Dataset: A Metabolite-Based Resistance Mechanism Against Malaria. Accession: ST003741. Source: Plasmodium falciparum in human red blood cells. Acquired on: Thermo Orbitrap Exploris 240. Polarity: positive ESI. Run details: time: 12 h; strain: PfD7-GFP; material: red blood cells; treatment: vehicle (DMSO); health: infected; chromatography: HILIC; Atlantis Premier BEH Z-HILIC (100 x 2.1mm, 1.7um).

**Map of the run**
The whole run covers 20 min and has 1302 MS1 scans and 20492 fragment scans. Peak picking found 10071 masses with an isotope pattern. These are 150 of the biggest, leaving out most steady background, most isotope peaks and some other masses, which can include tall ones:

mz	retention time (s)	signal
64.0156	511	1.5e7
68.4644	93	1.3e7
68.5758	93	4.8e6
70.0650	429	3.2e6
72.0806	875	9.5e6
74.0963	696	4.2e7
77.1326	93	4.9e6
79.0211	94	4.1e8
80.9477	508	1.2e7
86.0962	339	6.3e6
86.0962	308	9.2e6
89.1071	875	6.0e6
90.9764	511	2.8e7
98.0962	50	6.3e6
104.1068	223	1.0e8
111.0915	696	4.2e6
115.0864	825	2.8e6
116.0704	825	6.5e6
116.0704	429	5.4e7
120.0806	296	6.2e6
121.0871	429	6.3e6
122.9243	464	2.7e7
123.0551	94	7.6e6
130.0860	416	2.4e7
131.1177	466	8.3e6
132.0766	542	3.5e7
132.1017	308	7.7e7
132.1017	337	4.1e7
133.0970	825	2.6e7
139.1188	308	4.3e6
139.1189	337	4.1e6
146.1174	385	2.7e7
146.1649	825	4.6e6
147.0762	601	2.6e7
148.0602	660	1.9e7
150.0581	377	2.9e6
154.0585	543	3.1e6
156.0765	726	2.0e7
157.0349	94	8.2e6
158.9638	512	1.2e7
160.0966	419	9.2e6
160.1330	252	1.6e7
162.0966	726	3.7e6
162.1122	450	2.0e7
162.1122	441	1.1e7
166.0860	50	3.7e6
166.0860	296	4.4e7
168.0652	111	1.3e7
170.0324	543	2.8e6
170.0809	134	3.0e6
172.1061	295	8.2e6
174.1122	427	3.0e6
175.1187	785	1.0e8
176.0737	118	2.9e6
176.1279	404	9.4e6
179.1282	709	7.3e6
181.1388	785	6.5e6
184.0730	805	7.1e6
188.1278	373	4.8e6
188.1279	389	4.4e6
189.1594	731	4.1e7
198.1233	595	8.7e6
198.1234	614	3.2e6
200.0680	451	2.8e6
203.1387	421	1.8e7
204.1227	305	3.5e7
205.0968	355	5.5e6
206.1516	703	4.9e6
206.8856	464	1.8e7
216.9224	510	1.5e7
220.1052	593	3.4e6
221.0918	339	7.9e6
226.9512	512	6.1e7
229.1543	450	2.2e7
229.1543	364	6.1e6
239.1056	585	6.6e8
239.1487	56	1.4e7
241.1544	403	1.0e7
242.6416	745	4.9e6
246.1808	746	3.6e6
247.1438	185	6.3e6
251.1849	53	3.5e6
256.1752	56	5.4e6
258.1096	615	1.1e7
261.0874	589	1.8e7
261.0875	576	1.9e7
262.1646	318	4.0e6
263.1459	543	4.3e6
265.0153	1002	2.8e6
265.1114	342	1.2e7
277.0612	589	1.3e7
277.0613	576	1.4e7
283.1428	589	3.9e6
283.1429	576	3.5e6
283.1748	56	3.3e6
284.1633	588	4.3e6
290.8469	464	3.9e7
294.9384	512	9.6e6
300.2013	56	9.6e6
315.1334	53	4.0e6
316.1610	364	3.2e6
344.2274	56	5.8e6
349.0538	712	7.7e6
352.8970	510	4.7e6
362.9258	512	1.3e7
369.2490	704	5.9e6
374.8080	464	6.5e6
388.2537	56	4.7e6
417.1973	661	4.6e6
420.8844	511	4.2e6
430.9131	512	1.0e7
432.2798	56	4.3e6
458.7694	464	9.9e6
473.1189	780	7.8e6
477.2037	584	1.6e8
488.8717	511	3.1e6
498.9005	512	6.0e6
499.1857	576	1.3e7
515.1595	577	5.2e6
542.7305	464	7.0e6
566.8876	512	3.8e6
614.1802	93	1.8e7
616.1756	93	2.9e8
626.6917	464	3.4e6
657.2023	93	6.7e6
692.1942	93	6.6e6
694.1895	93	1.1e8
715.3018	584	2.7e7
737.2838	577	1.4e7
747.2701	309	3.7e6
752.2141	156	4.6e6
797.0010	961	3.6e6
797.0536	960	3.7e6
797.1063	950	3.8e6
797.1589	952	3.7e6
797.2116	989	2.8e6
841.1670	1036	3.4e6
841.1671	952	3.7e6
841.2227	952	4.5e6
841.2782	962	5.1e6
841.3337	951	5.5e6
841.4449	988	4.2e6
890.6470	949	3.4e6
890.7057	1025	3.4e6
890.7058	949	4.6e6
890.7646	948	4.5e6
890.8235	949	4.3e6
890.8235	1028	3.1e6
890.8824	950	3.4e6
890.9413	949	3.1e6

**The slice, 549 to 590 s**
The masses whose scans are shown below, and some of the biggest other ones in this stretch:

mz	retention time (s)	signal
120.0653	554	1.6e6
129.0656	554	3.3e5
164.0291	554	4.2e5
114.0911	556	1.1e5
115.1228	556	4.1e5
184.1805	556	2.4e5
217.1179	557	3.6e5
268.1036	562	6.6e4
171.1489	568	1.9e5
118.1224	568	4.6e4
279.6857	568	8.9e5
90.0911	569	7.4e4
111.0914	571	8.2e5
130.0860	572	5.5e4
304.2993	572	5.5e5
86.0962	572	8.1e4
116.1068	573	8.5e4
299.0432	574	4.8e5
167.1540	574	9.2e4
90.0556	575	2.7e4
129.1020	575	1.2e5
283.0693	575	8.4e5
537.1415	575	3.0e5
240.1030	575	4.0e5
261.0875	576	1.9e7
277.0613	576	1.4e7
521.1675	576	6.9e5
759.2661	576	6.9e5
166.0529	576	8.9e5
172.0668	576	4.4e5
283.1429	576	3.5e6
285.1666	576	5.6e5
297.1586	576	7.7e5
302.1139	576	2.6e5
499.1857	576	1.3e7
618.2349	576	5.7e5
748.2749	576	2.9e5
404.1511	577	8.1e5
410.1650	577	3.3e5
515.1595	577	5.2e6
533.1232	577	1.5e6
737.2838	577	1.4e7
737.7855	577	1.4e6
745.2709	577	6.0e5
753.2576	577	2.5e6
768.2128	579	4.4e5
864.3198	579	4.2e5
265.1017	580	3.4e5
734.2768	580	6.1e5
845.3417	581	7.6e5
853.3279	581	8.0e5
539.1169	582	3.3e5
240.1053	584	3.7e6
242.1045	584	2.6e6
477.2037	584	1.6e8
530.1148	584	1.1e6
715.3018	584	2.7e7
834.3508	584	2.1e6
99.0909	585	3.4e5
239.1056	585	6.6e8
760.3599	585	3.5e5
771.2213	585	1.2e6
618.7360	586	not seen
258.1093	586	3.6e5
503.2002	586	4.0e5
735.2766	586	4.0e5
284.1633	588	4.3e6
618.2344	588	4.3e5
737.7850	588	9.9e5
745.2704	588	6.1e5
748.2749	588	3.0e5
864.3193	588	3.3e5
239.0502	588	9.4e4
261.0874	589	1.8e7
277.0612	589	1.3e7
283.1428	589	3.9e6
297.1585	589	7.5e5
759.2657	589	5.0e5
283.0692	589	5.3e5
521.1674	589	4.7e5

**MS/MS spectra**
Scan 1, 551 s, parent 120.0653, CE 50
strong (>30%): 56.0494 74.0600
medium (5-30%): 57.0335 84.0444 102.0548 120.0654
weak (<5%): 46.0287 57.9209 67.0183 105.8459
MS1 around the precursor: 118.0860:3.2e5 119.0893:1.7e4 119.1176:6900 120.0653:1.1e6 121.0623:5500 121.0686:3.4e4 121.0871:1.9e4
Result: Ion C4H10NO3+, likely [M+H]+ of C4H9NO3; structure open. Class: Carboxylic acids and derivatives.
Chance of each structure for C4H9NO3 [M+H]+: threonine, CC(O)C(N)C(=O)O (16%); none of these (84%)
Peak formulas, by exact mass: 56.0494: C3H6N+; 57.0335: C3H5O+; 74.0600: C3H8NO+; 84.0444: C4H6NO+; 102.0548: C4H8NO2+; 120.0654: C4H10NO3+ precursor

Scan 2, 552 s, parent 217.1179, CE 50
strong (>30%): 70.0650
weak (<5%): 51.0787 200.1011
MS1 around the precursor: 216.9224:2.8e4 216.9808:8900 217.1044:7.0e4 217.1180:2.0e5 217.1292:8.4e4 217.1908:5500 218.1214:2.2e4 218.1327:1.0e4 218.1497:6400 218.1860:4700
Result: Ion formula C9H17N2O4+; adduct and structure open. Class: Carboxylic acids and derivatives.
Chance of each structure for C9H16N2O4 [M+H]+: 2,5-Bis(acetylamino)pentanoic acid, CC(=O)NCCCC(NC(C)=O)C(=O)O (34%); none of these (66%)
Peak formulas, by exact mass: 70.0650: C4H8N+

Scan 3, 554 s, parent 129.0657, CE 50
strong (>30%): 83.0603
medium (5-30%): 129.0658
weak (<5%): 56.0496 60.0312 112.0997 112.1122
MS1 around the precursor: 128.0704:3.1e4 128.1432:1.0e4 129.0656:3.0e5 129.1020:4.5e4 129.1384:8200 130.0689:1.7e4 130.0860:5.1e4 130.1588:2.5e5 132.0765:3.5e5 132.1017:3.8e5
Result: Ion C5H9N2O2+, likely [M+H]+ of C5H8N2O2; structure open. Class: Carboxylic acids and derivatives.
Chance of each structure for C5H8N2O2 [M+H]+: 3-methyl-4,5-dihydro-1H-pyrazole-5-carboxylic acid, CC1=NNC(C(=O)O)C1 (10%); 2-Amino-4-cyanobutanoic acid, N#CCCC(N)C(=O)O (6%); 2-methyl-4,5-dihydro-1H-imidazole-5-carboxylic acid, CC1=NCC(C(=O)O)N1 (5%); 1,4,5,6-tetrahydropyridazine-6-carboxylic acid, O=C(O)C1CCC=NN1 (4%); none of these (75%)
Peak formulas, by exact mass: 83.0603: C4H7N2+; 129.0658: C5H9N2O2+ precursor

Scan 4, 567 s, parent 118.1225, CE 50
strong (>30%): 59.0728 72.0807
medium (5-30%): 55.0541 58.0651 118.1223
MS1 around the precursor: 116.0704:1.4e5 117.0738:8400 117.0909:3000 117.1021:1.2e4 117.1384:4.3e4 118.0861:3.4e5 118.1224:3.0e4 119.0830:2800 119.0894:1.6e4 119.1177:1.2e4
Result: Ion formula C6H16NO+; adduct and structure open. Class: Organonitrogen compounds.
Chance of each structure for C6H16NO [M]+: 2-methylcholine, CC(O)C[N+](C)(C)C (10%); none of these (90%)
Peak formulas, by exact mass: 55.0541: C4H7+; 58.0651: C3H8N+; 72.0807: C4H10N+; 118.1223: C6H16NO+ precursor

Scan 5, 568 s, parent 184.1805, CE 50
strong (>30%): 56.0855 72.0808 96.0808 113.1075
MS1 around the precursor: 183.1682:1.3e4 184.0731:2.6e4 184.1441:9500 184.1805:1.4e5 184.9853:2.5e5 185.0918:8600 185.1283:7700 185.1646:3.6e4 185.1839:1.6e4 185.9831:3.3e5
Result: Ion formula C10H22N3+; adduct and structure open.
Peak formulas, by exact mass: 72.0808: C4H10N+; 96.0808: C6H10N+; 113.1075: C6H13N2+

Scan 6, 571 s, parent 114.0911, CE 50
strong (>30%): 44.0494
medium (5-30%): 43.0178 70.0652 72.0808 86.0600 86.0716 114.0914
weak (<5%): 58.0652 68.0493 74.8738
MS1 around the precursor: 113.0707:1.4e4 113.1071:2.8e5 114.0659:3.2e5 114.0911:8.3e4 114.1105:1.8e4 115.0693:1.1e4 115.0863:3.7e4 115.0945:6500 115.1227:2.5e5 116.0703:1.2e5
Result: Ion formula C6H12NO+; adduct and structure open.
Peak formulas, by exact mass: 43.0178: C2H3O+; 44.0494: C2H6N+; 58.0652: C3H8N+; 68.0493: C4H6N+; 70.0652: C4H8N+; 72.0808: C4H10N+; 86.0600: C4H8NO+; 114.0914: C6H12NO+ precursor

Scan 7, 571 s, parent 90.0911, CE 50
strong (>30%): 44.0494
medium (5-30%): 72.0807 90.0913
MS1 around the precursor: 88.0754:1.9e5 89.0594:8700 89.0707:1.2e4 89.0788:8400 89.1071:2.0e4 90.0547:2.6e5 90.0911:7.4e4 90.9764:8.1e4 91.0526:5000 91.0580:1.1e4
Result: Ion C4H12NO+, likely [M+H]+ of C4H11NO; structure open. Class: Organonitrogen compounds.
Chance of each structure for C4H11NO [M+H]+: Dimethylethanolamine, CN(C)CCO (40%); 2-(ethylamino)ethanol, CCNCCO (12%); 3-(methylamino)propan-1-ol, CNCCCO (4%); none of these (44%)
Peak formulas, by exact mass: 44.0494: C2H6N+; 72.0807: C4H10N+; 90.0913: C4H12NO+ precursor

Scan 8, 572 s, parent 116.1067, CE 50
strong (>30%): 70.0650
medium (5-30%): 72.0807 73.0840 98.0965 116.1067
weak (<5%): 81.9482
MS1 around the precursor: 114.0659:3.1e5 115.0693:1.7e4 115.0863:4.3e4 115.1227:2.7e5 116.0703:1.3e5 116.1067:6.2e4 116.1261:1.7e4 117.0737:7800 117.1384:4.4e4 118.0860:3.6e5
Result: Ion formula C6H14NO+; adduct and structure open.
Peak formulas, by exact mass: 70.0650: C4H8N+; 72.0807: C4H10N+; 98.0965: C6H12N+; 116.1067: C6H14NO+ precursor

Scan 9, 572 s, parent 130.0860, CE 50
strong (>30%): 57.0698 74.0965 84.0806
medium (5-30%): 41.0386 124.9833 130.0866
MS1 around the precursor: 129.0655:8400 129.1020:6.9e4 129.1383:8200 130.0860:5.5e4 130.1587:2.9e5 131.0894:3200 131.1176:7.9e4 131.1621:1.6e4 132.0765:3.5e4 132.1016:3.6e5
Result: Ion C6H12NO2+, likely [M+H]+ of C6H11NO2; structure open.
Chance of each structure for C6H11NO2 [M+H]+: Pipecolic acid, O=C(O)C1CCCCN1 (21%); 2-imino-4-methylpentanoic acid, CC(C)CC(=N)C(=O)O (3%); none of these (76%)
Peak formulas, by exact mass: 41.0386: C3H5+; 57.0698: C4H9+; 74.0965: C4H12N+; 84.0806: C5H10N+; 130.0866: C6H12NO2+ precursor

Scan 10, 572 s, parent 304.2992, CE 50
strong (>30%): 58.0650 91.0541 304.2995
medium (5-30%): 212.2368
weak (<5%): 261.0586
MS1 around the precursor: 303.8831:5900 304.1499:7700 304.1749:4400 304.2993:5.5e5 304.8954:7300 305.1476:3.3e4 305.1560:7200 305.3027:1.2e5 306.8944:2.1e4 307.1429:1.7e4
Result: Benzododecinium, CCCCCCCCCCCC[N+](C)(C)Cc1ccccc1 or a close isomer (C21H38N, [M]+). Class: Benzene and substituted derivatives.
Peak formulas, by exact mass: 58.0650: C3H8N+; 91.0541: C7H7+; 212.2368: C14H30N+; 304.2995: C21H38N+ precursor

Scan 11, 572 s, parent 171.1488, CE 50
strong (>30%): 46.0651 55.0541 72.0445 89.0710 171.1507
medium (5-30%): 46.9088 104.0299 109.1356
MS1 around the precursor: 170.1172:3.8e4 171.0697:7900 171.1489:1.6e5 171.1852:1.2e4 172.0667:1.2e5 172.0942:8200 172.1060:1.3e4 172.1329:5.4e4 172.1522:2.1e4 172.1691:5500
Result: Ion C9H19N2O+, likely [M+H]+ of C9H18N2O; structure open. Class: Organic carbonic acids and derivatives.
Chance of each structure for C9H18N2O [M+H]+: 3-Cyclohexyl-1,1-dimethylurea, CN(C)C(=O)NC1CCCCC1 (30%); none of these (70%)
Peak formulas, by exact mass: 46.0651: C2H8N+; 55.0541: C4H7+; 72.0445: C3H6NO+; 89.0710: C3H9N2O+; 171.1507: C9H19N2O+ precursor

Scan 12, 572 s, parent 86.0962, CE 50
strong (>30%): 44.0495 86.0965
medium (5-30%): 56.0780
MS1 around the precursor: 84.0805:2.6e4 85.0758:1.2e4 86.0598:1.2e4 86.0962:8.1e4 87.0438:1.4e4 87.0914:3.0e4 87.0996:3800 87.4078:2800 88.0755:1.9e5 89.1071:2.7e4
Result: Ion formula C5H12N+; adduct and structure open. May be an in-source fragment.
Peak formulas, by exact mass: 44.0495: C2H6N+; 86.0965: C5H12N+ precursor

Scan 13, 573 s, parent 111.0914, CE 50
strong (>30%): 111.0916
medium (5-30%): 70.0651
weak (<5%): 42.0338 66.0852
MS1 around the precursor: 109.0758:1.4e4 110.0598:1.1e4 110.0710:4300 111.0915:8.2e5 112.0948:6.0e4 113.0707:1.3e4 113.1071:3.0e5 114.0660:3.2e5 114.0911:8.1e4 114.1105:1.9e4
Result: Ion formula C6H11N2+; adduct and structure open.
Peak formulas, by exact mass: 42.0338: C2H4N+; 70.0651: C4H8N+; 111.0916: C6H11N2+ precursor

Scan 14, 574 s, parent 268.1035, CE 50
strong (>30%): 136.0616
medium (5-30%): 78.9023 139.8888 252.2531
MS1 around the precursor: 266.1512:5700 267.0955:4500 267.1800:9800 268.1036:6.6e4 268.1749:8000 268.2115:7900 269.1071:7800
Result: Ion formula C10H14N5O4+; adduct and structure open.
Chance of each structure for C10H13N5O4 [M+H]+: 2-(hydroxymethyl)-5-(2-imino-1H-purin-9-yl)oxolane-3,4-diol, N=c1nc2c(c[nH]1)ncn2C1OC(CO)C(O)C1O (15%); Adenosine, Nc1ncnc2c1ncn2C1OC(CO)C(O)C1O (6%); 2-(6-aminopurin-9-yl)oxane-3,4,5-triol, Nc1ncnc2c1ncn2C1OCC(O)C(O)C1O (4%); none of these (75%)
Peak formulas, by exact mass: 136.0616: C5H6N5+

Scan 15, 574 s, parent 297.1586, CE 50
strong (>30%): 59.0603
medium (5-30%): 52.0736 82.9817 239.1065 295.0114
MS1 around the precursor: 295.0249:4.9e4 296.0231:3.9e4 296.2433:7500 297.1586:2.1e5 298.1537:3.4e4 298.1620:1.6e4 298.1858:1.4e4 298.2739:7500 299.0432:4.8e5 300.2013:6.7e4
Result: Best ion formula, uncertain: C18H21N2O2+. A better scan would help confirm this.
Peak formulas, by exact mass: 59.0603: C2H7N2+; 239.1065: C16H15O2+

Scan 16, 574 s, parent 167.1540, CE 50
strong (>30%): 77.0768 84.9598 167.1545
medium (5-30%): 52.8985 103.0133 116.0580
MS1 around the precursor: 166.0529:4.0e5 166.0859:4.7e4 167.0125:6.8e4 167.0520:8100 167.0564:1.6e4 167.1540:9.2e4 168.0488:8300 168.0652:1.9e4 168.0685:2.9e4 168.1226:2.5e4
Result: Best ion formula, uncertain: C10H19N2+. Much of the strong signal is not assigned to this ion. The spectrum may be mixed.

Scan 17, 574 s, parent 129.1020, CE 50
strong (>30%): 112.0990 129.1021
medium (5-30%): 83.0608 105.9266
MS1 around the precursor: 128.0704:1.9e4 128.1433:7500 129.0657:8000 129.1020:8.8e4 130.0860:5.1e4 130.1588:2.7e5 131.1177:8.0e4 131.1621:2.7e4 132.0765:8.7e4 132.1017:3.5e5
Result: Ion C6H13N2O+, likely [M+H]+ of C6H12N2O; structure open.
Chance of each structure for C6H12N2O [M+H]+: N-(3,4,5,6-tetrahydro-2H-azepin-7-yl)hydroxylamine, ONC1=NCCCCC1 (28%); none of these (72%)
Peak formulas, by exact mass: 83.0608: C4H7N2+; 129.1021: C6H13N2O+ precursor

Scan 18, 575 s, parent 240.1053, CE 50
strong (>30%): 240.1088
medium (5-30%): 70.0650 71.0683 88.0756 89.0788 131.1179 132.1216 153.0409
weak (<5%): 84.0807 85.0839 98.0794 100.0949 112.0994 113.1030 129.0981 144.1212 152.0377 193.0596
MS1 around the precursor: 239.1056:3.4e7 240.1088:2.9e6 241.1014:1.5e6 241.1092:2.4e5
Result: Low-mass fragments fit 88.0756 C4H10NO+, 84.0807 C5H10N+, 70.0650 C4H8N+. The spectrum may be mixed.

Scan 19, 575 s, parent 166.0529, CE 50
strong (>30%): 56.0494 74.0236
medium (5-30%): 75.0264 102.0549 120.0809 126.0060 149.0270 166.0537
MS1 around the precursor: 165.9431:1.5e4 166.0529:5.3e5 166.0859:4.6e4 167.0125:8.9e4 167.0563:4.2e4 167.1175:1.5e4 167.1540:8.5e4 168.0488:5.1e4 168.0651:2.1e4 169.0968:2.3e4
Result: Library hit: Methionine sulfoxide; C5H11NO3S; [M+H]+; CS(=O)CCC(N)C(=O)O. Belongs to Organic acids and derivatives > Carboxylic acids and derivatives.
Peak formulas, by exact mass: 56.0494: C3H6N+; 74.0236: C2H4NO2+; 102.0549: C4H8NO2+ from *CCC(N)C(=O)O; 149.0270: C5H9O3S+; 166.0537: C5H12NO3S+ precursor

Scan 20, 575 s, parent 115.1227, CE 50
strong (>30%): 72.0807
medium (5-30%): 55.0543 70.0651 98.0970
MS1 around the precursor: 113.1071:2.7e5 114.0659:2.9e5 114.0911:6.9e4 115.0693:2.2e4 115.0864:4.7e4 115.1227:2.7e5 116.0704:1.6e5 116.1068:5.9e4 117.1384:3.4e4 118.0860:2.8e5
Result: Ion C6H15N2+, likely [M+H]+ of C6H14N2; structure open.
Chance of each structure for C6H14N2 [M+H]+: 2,4,5-trimethylimidazolidine, CC1NC(C)C(C)N1 (5%); 2-methyl-1,3-diazepane, CC1NCCCCN1 (4%); N'-ethenylbutane-1,4-diamine, C=CNCCCCN (4%); 2-(aziridin-1-yl)-2-methylpropan-1-amine, CC(C)(CN)N1CC1 (3%); none of these (84%)
Peak formulas, by exact mass: 55.0543: C4H7+; 70.0651: C4H8N+; 72.0807: C4H10N+; 98.0970: C6H12N+

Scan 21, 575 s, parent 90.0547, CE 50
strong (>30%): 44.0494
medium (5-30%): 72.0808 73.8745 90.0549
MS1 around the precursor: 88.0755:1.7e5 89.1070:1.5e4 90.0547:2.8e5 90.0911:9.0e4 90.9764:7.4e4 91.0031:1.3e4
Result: Ion C3H8NO2+, likely [M+H]+ of C3H7NO2; structure open.
Chance of each structure for C3H7NO2 [M+H]+: Alanine, CC(N)C(=O)O (34%); Sarcosine, CNCC(=O)O (3%); beta-Alanine, NCCC(=O)O (3%); none of these (60%)
Peak formulas, by exact mass: 44.0494: C2H6N+; 90.0549: C3H8NO2+ precursor

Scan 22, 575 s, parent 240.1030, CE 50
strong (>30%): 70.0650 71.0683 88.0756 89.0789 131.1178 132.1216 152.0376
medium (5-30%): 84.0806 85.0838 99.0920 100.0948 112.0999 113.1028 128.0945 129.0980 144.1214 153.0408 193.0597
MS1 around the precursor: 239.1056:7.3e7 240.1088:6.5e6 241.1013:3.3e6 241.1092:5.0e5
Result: Low-mass fragments fit 131.1178 C6H15N2O+, 99.0920 C5H11N2+, 88.0756 C4H10NO+, 84.0806 C5H10N+, 70.0650 C4H8N+. The spectrum may be mixed.

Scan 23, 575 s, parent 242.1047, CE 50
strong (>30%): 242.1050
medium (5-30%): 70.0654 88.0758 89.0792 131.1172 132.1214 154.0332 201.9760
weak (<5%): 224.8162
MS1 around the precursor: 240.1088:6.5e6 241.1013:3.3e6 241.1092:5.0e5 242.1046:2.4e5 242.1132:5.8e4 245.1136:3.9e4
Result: Low-mass fragments fit 88.0758 C4H10NO+, 70.0654 C4H8N+.

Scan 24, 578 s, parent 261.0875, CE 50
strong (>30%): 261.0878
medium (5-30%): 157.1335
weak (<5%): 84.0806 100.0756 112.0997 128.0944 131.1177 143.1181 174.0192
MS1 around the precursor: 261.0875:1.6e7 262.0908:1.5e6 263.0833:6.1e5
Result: Best structure, with high confidence: 4-(2-Hydroxyethyl)-1-piperazineethanesulfonic acid, O=S(=O)(O)CCN1CCN(CCO)CC1 (C8H18N2O4S, [M+Na]+). Class: Diazinanes.
Chance of each structure for C8H18N2O4S [M+Na]+: 4-(2-Hydroxyethyl)-1-piperazineethanesulfonic acid, O=S(=O)(O)CCN1CCN(CCO)CC1 (98%); none of these (2%)
Peak formulas, by exact mass: 84.0806: C5H10N+; 100.0756: C5H10NO+; 131.1177: C6H15N2O+ from *N1CCN(CCO)CC1; 143.1181: C7H15N2O+ from *CN1CCN(CCO)CC1; 157.1335: C8H17N2O+ from *CCN1CCN(CCO)CC1; 174.0192: C4H9NNaO3S+; 261.0878: C8H18N2NaO4S+ precursor

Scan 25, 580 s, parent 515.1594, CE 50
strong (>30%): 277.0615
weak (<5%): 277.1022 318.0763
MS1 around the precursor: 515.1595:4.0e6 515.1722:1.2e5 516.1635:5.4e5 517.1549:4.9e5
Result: Elutes with scan 24, and together they fit one molecule, C8H18N2O4S, as [M+Na]+ there and [2M+K]+ here. The ion is then C16H36KN4O8S2+.

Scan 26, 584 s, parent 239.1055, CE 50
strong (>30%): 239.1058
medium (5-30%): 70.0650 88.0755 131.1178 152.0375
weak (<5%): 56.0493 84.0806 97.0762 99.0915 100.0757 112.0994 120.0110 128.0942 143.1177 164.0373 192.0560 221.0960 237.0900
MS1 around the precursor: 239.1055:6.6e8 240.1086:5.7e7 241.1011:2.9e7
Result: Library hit: 4-(2-Hydroxyethyl)-1-piperazineethanesulfonic acid; C8H18N2O4S; [M+H]+; O=S(=O)([O-])CCN1CC[NH+](CCO)CC1. Belongs to Diazinanes.
Peak formulas, by exact mass: 70.0650: C4H8N+; 84.0806: C5H10N+; 88.0755: C4H10NO+; 97.0762: C5H9N2+; 99.0915: C5H11N2+; 100.0757: C5H10NO+; 131.1178: C6H15N2O+; 143.1177: C7H15N2O+; 152.0375: C4H10NO3S+; 164.0373: C5H10NO3S+; 221.0960: C8H17N2O3S+; 239.1058: C8H19N2O4S+ precursor

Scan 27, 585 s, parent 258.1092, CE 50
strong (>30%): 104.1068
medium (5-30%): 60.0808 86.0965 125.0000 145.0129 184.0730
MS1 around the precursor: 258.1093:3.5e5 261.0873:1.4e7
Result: [M]+ of Glycero-3-phosphocholine (C8H21NO6P); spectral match. C[N+](C)(C)CCOP(=O)(O)OCC(O)CO. Belongs to Lipids and lipid-like molecules / Glycerophospholipids.
Peak formulas, by exact mass: 60.0808: C3H10N+; 86.0965: C5H12N+; 104.1068: C5H14NO+; 125.0000: C2H6O4P+; 184.0730: C5H15NO4P+

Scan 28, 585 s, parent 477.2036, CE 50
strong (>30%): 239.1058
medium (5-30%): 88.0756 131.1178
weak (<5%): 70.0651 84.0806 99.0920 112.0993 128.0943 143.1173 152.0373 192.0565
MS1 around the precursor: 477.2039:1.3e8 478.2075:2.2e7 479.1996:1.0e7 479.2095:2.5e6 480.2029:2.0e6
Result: Appears at about the same time as scan 26, and the two masses fit one molecule, C8H18N2O4S, as [M+H]+ there and [2M+H]+ here. So this ion is probably C16H37N4O8S2+.
Peak formulas, by exact mass: 88.0756: C4H10NO+; 131.1178: C6H15N2O+; 152.0373: C4H10NO3S+

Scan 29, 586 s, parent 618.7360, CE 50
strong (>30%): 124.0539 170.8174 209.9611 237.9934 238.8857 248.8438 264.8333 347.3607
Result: Likely inorganic or metal-containing ion.

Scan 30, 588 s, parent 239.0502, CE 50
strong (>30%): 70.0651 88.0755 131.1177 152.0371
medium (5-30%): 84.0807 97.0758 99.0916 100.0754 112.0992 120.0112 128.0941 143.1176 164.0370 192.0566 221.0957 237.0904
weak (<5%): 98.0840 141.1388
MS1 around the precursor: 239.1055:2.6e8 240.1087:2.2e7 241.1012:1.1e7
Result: Low-mass fragments fit 70.0651 C4H8N+. The spectrum may be mixed.

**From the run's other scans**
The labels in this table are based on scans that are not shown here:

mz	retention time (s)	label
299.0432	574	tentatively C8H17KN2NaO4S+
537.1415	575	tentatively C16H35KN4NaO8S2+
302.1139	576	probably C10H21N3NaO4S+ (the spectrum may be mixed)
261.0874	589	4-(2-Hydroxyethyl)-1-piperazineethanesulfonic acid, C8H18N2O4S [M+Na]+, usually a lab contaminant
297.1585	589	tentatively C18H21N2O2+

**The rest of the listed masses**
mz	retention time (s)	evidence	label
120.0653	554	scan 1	probably C4H9NO3 [M+H]+
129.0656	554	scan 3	probably C5H8N2O2 [M+H]+
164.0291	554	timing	probably [M+2Na-H]+ of the molecule that gives 120.0653 (C4H9NO3)
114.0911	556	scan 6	C6H12NO+
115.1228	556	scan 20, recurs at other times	probably C6H14N2 [M+H]+ (perhaps background, or a peak's tail)
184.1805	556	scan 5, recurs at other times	C10H22N3+ (perhaps background, or a peak's tail)
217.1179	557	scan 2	C9H17N2O4+
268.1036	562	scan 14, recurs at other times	C10H14N5O4+ (perhaps background, or a peak's tail)
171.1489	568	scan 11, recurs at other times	probably C9H18N2O [M+H]+ (perhaps background, or a peak's tail)
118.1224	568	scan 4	C6H16NO+
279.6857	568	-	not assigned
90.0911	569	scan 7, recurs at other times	probably C4H11NO [M+H]+ (perhaps background, or a peak's tail)
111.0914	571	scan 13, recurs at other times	C6H11N2+ (perhaps background, or a peak's tail)
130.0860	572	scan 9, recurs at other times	probably C6H11NO2 [M+H]+ (perhaps background, or a peak's tail)
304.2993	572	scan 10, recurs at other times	Benzododecinium or an isomer, C21H38N [M]+, usually a lab contaminant (perhaps background, or a peak's tail)
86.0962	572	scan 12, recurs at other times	C5H12N+ (perhaps background, or a peak's tail)
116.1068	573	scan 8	C6H14NO+
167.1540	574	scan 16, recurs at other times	tentatively C10H19N2+ (the spectrum may be mixed) (perhaps background, or a peak's tail)
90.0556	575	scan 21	probably C3H7NO2 [M+H]+
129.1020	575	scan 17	probably C6H12N2O [M+H]+
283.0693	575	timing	probably [M+2Na-H]+ of the molecule that gives 261.0875 (C8H18N2O4S), usually a lab contaminant
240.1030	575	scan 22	not assigned
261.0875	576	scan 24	4-(2-Hydroxyethyl)-1-piperazineethanesulfonic acid, C8H18N2O4S [M+Na]+, usually a lab contaminant
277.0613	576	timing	probably [M+K]+ of the molecule that gives 261.0875 (C8H18N2O4S), usually a lab contaminant
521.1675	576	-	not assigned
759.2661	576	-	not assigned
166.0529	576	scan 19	putatively Methionine sulfoxide, C5H11NO3S [M+H]+
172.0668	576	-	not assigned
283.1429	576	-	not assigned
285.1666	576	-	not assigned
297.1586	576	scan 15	tentatively C18H21N2O2+
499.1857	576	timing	probably [2M+Na]+ of the molecule that gives 261.0875 (C8H18N2O4S), usually a lab contaminant
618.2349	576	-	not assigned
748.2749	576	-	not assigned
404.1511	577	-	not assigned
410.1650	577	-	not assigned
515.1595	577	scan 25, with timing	probably [2M+K]+ of the molecule that gives 261.0875 (C8H18N2O4S), usually a lab contaminant
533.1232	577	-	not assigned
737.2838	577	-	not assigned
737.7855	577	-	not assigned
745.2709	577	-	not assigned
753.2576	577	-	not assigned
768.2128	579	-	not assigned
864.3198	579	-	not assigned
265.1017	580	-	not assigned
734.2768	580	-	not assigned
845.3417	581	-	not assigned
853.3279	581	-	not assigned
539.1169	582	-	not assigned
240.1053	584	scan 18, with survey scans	probably an isotope peak of 239.1056
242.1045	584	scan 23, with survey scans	probably an isotope peak of 239.1056
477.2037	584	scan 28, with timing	probably [2M+H]+ of the molecule that gives 239.1056 (C8H18N2O4S), usually a lab contaminant
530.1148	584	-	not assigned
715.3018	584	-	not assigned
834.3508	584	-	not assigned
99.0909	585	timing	probably an in-source fragment of the molecule that gives 239.1056 (C8H18N2O4S), usually a lab contaminant
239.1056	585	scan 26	putatively 4-(2-Hydroxyethyl)-1-piperazineethanesulfonic acid, C8H18N2O4S [M+H]+, usually a lab contaminant
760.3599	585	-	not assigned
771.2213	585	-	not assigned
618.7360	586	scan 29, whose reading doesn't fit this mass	not assigned
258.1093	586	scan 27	putatively Glycero-3-phosphocholine, C8H21NO6P [M]+
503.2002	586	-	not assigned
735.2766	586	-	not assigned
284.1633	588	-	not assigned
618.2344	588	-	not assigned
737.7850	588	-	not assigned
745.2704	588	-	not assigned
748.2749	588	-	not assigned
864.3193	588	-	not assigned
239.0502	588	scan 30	not assigned
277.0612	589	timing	probably [M+K]+ of the molecule that gives 261.0874 (C8H18N2O4S), usually a lab contaminant
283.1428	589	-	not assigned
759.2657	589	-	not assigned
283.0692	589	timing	probably [M+2Na-H]+ of the molecule that gives 261.0874 (C8H18N2O4S), usually a lab contaminant
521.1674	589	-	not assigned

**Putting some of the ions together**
- At 554 s, 2 masses probably come from one molecule, C4H9NO3: 120.0653 [M+H]+ and 164.0291 [M+2Na-H]+.
- At 576 s, 5 masses probably come from one molecule, 4-(2-Hydroxyethyl)-1-piperazineethanesulfonic acid (C8H18N2O4S), usually a lab contaminant: 261.0875 [M+Na]+, 277.0613 [M+K]+, 283.0693 [M+2Na-H]+, 499.1857 [2M+Na]+ and 515.1595 [2M+K]+.
- At 585 s, 3 masses probably come from one molecule, putatively 4-(2-Hydroxyethyl)-1-piperazineethanesulfonic acid (C8H18N2O4S), usually a lab contaminant: 239.1056 [M+H]+, 477.2037 [2M+H]+ and 99.0909 fragment.
- At 589 s, 3 masses probably come from one molecule, 4-(2-Hydroxyethyl)-1-piperazineethanesulfonic acid (C8H18N2O4S), usually a lab contaminant: 261.0874 [M+Na]+, 277.0612 [M+K]+ and 283.0692 [M+2Na-H]+.